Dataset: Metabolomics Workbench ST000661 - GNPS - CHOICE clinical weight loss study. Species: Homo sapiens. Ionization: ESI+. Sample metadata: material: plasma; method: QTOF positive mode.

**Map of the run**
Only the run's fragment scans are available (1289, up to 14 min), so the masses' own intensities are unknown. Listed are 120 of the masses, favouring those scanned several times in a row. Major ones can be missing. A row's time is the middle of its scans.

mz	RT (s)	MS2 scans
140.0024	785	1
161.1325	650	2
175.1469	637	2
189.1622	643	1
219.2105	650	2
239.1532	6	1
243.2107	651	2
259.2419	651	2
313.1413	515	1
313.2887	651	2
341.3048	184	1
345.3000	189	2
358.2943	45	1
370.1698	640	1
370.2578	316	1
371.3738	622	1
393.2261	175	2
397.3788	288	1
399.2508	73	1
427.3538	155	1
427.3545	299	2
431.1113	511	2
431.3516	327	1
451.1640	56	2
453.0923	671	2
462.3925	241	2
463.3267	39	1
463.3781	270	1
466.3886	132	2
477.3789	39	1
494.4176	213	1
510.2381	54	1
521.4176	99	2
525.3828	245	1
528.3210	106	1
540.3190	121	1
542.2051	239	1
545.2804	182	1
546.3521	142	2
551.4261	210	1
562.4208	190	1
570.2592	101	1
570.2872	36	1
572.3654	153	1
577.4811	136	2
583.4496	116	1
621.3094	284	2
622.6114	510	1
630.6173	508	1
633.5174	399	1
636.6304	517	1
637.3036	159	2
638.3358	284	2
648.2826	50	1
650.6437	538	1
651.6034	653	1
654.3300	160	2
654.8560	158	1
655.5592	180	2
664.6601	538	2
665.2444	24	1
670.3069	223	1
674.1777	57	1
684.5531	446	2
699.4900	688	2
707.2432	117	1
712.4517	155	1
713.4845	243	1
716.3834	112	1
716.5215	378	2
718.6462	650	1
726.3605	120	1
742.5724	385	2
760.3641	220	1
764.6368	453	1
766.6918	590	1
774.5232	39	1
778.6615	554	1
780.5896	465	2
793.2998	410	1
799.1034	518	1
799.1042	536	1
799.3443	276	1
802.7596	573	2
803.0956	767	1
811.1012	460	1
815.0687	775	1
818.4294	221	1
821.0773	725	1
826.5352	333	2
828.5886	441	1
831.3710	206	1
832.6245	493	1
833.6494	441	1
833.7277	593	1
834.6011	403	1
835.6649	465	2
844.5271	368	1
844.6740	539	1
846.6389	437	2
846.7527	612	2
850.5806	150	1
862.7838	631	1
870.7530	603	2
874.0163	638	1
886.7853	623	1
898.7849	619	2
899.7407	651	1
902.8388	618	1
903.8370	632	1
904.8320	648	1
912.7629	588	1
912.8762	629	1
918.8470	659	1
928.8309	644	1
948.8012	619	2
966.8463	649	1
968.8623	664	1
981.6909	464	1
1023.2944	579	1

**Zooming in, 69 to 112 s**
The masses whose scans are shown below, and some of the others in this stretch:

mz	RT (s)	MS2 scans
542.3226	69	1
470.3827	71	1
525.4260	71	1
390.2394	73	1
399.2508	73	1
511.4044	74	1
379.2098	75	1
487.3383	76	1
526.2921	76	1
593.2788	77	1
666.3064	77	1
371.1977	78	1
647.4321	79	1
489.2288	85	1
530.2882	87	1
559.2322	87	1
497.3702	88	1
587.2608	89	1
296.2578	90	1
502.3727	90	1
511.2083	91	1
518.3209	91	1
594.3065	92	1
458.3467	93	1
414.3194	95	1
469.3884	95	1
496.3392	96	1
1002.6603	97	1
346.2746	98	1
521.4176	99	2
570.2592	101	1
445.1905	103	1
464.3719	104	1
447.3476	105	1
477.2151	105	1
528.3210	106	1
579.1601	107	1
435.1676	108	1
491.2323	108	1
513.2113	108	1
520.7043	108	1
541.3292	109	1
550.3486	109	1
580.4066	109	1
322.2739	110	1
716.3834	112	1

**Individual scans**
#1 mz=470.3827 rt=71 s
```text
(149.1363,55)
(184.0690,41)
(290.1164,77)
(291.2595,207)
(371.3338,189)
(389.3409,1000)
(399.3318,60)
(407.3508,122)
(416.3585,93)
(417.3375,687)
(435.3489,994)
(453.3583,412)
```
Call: Ion formula C27H52NO5+; adduct and structure open. (p = 0.94).
Peak formulas, by exact mass: 389.3409: C26H45O2+ | 407.3508: C26H47O3+ loss of CH5NO2 | 417.3375: C27H45O3+ loss of 2 H2O + NH3 | 435.3489: C27H47O4+ loss of H2O + NH3 | 453.3583: C27H49O5+ loss of NH3

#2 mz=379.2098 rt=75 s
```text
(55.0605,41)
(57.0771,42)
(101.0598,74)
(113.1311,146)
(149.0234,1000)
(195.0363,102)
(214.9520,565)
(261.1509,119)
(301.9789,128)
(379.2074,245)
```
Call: Ion formula probably C21H31O6+.

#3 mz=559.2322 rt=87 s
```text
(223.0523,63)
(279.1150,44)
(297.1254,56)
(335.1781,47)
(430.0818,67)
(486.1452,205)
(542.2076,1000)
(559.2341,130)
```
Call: Mass differences fit NH3 to 542.2076. No confident formula. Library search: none.

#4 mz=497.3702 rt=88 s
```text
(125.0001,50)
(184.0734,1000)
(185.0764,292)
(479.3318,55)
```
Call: Tentative formulas, best first: C24H54N2O6P+ 0.30. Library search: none.

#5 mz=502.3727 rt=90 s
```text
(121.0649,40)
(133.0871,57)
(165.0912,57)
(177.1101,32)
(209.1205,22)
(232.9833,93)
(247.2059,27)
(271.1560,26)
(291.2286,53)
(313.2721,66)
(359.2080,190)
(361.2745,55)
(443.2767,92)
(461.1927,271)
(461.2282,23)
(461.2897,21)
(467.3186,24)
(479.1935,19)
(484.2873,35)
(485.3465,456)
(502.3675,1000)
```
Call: Mass differences fit NH3 to 485.3465. Low-mass fragments fit 133.0871 C6H13O3+. No confident formula. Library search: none.

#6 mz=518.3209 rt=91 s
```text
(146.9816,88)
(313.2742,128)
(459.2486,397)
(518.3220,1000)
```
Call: Tentatively the lipid LPC 16:0 (C24H50NO7P, [M+Na]+). (p = 0.63).
Peak formulas, by exact mass: 146.9816: C2H5NaO4P+ | 313.2742: C19H37O3+ | 459.2486: C21H41NaO7P+ loss of C3H9N | 518.3220: C24H50NNaO7P+ precursor

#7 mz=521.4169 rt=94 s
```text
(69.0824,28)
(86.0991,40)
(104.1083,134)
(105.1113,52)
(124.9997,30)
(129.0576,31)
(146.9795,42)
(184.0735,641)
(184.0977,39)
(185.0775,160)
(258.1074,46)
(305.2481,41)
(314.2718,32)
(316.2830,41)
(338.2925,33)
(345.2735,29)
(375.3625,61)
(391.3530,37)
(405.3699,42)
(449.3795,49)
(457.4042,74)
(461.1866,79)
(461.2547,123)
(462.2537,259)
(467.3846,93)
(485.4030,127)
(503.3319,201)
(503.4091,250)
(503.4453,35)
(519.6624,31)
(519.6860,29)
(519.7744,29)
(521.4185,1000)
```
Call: Mass differences fit H2O to 503.4091, CH2O2 + H2O to 457.4042. No confident formula. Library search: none.

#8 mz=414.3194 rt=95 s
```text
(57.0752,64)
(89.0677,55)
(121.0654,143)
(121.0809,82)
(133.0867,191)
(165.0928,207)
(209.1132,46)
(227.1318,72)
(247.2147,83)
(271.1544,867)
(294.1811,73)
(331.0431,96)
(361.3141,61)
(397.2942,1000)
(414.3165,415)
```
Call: [M+NH4]+ of C23H40O5; a weak lead is CCCCCCC(C)(C)c1ccc(OCCOCCOCCOCCO)cc1 or something close to it. A better scan would help confirm this. (p = 0.51).
Candidates for C23H40O5 [M+NH4]+, with the chance of each: CCCCCCC(C)(C)c1ccc(OCCOCCOCCOCCO)cc1, p=35% | nonoxynol 4, CCCCCCCCCc1ccc(OCCOCCOCCOCCO)cc1, p=11% | CCCCCC(C)(CC)c1ccc(OCCOCCOCCOCCO)cc1, p=3% | not listed, p=51%
Peak formulas, by exact mass: 121.0654: C8H9O+ | 271.1544: C14H23O5+ | 397.2942: C23H41O5+ loss of NH3

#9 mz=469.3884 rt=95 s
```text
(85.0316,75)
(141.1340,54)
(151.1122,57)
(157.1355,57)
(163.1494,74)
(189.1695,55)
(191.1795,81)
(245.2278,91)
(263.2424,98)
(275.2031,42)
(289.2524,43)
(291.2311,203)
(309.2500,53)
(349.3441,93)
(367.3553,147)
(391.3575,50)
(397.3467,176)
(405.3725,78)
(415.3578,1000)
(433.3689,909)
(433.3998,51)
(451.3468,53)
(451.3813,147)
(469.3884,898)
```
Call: C28H53O5+; most likely C28H52O5 as [M+H]+. No structure assigned. (p = 0.84).
Peak formulas, by exact mass: 151.1122: C10H15O+ | 163.1494: C12H19+ | 191.1795: C14H23+ | 245.2278: C18H29+ | 391.3575: C26H47O2+ loss of C2H6O3 | 397.3467: C28H45O+ | 405.3725: C27H49O2+ loss of CH2O2 + H2O | 415.3578: C28H47O2+ loss of 3 H2O | 433.3689: C28H49O3+ loss of 2 H2O | 451.3813: C28H51O4+ loss of H2O | 469.3884: C28H53O5+ precursor

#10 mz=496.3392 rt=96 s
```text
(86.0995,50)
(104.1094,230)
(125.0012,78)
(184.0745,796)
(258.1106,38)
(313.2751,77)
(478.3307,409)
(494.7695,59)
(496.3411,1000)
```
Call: Elutes with scan 6, and together they fit one molecule, C24H50NO7P, as [M+Na]+ there and [M+H]+ here. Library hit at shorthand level: LPC 16:0 | C24H50NO7P | [M+H]+.
Peak formulas, by exact mass: 184.0745: C5H15NO4P+ | 258.1106: C8H21NO6P+ | 313.2751: C19H37O3+ | 478.3307: C24H49NO6P+ loss of H2O | 496.3411: C24H51NO7P+ precursor

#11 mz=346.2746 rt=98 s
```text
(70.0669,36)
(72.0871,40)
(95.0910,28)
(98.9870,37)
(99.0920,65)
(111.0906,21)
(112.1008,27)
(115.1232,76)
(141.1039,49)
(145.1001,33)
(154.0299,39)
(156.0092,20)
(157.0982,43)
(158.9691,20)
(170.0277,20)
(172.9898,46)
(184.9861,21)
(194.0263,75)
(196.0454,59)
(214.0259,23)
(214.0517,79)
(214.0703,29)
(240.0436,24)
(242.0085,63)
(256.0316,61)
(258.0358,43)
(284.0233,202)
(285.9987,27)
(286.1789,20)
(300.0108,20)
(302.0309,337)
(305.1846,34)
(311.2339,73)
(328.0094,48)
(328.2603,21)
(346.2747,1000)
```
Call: Low-mass fragments fit 115.1232 C6H15N2+, 99.0920 C5H11N2+. No confident formula. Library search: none.

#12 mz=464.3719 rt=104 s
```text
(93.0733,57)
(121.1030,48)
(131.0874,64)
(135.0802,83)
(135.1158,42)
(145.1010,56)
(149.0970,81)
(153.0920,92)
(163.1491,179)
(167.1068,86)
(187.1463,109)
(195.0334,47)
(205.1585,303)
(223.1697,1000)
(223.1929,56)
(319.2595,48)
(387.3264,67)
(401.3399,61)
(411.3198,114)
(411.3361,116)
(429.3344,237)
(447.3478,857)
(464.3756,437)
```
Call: Ion formula probably C28H50NO4+. (p = 0.81).
Peak formulas, by exact mass: 135.0802: C9H11O+ | 145.1010: C11H13+ | 149.0970: C10H13O+ | 153.0920: C9H13O2+ | 163.1491: C12H19+ | 167.1068: C10H15O2+ | 205.1585: C14H21O+ | 223.1697: C14H23O2+ | 387.3264: C26H43O2+ loss of C2H7NO2 | 447.3478: C28H47O4+ loss of NH3 | 464.3756: C28H50NO4+ precursor

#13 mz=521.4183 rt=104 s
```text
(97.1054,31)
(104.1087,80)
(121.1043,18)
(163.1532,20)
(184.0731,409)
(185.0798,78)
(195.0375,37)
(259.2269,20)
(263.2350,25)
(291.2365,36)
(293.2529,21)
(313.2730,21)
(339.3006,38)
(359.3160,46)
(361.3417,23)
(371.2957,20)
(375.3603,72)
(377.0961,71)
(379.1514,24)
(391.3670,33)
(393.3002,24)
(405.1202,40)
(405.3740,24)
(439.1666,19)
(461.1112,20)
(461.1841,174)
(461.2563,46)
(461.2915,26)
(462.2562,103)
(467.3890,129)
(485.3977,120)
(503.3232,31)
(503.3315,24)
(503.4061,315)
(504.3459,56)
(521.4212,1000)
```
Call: Mass differences fit 2 H2O to 485.3977, 3 H2O to 467.3890, C6H10O4 to 375.3603. No confident formula. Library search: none.

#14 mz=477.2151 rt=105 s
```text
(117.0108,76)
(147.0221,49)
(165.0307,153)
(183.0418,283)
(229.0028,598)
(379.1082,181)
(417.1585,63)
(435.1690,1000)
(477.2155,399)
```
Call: Ion formula probably C22H39O7P2+. (p = 0.74). Class: Benzene and substituted derivatives.
Peak formulas, by exact mass: 165.0307: C5H10O4P+ | 229.0028: C5H11O6P2+ | 379.1082: C15H25O7P2+ loss of C7H14 | 417.1585: C19H31O6P2+ loss of C3H8O | 435.1690: C19H33O7P2+ loss of C3H6 | 477.2155: C22H39O7P2+ precursor

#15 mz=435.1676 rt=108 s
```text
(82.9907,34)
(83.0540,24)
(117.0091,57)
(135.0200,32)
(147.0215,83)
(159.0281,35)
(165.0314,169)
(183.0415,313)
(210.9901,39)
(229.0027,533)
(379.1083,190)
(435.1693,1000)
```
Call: C19H33O7P2+; most likely C19H32O7P2 as [M+H]+. No structure assigned. (p = 0.80).
Candidates for C19H32O7P2 [M+H]+, with the chance of each: CC(C)(C)c1ccc(OP2OCC(CO)(COP(O)O)CO2)c(C(C)(C)C)c1 (in silico), p=18% | not listed, p=82%
Peak formulas, by exact mass: 135.0200: C4H8O3P+ | 147.0215: C5H8O3P+ | 165.0314: C5H10O4P+ | 229.0027: C5H11O6P2+ | 379.1083: C15H25O7P2+ loss of C4H8 | 435.1693: C19H33O7P2+ precursor

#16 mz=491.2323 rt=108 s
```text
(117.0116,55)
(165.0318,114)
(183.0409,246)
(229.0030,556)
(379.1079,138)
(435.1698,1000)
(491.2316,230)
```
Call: Ion formula probably C23H41O7P2+. (p = 0.59). Class: Benzene and substituted derivatives.
Peak formulas, by exact mass: 165.0318: C5H10O4P+ | 229.0030: C5H11O6P2+ | 379.1079: C15H25O7P2+ | 435.1698: C19H33O7P2+ loss of C4H8 | 491.2316: C23H41O7P2+ precursor

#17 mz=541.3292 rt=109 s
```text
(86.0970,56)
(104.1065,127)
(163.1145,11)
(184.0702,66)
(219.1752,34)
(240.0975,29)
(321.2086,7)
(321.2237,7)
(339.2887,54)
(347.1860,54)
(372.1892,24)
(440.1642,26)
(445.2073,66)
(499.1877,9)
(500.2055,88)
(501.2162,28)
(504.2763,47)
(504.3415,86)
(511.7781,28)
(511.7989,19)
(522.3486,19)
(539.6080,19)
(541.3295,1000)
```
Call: Low-mass fragments fit 104.1065 C5H14NO+, 86.0970 C5H12N+. Possible markers: 104.1065 (choline), 86.0970 (leucine or isoleucine immonium). No confident formula. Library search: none.

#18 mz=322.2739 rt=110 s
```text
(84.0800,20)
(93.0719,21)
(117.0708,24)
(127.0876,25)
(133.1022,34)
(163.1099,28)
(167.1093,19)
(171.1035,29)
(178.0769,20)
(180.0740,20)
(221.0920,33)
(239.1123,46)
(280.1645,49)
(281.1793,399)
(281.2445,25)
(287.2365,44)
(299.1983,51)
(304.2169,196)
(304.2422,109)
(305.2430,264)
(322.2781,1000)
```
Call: Low-mass fragments fit 133.1022 C10H13+, 117.0708 C9H9+. No confident formula. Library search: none.

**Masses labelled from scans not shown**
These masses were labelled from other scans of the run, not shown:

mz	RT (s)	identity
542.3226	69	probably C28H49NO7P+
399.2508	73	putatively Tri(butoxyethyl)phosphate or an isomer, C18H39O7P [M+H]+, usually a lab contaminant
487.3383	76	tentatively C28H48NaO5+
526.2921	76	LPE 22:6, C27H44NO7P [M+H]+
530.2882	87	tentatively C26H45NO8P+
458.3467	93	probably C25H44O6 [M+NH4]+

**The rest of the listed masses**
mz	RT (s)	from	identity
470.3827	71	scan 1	C27H52NO5+
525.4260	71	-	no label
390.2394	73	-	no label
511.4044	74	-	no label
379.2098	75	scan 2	tentatively C21H31O6+
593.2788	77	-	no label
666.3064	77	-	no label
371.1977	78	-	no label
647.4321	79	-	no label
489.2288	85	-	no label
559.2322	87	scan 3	no label
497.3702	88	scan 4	no label
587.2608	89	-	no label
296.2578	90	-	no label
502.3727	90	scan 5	no label
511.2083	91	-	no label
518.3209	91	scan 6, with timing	probably [M+Na]+ of the molecule that gives 496.3392 (putatively LPC 16:0)
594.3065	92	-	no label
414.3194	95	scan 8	tentatively CCCCCCC(C)(C)c1ccc(OCCOCCOCCOCCO)cc1 or an isomer, C23H40O5 [M+NH4]+, usually a lab contaminant
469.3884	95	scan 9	probably C28H52O5 [M+H]+
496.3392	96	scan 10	putatively LPC 16:0, C24H50NO7P [M+H]+
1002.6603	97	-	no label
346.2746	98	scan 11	no label
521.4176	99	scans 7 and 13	no label
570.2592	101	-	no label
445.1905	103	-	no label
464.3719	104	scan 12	tentatively C28H50NO4+
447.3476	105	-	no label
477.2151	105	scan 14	tentatively C22H39O7P2+
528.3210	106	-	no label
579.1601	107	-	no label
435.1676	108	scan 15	probably C19H32O7P2 [M+H]+
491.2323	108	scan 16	tentatively C23H41O7P2+
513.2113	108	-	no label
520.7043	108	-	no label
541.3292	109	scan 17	no label
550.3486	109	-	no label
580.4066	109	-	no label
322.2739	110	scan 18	no label
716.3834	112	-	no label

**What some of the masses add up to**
- At 96 s, 2 masses probably come from one molecule, putatively LPC 16:0 (C24H50NO7P): 496.3392 [M+H]+ and 518.3209 [M+Na]+.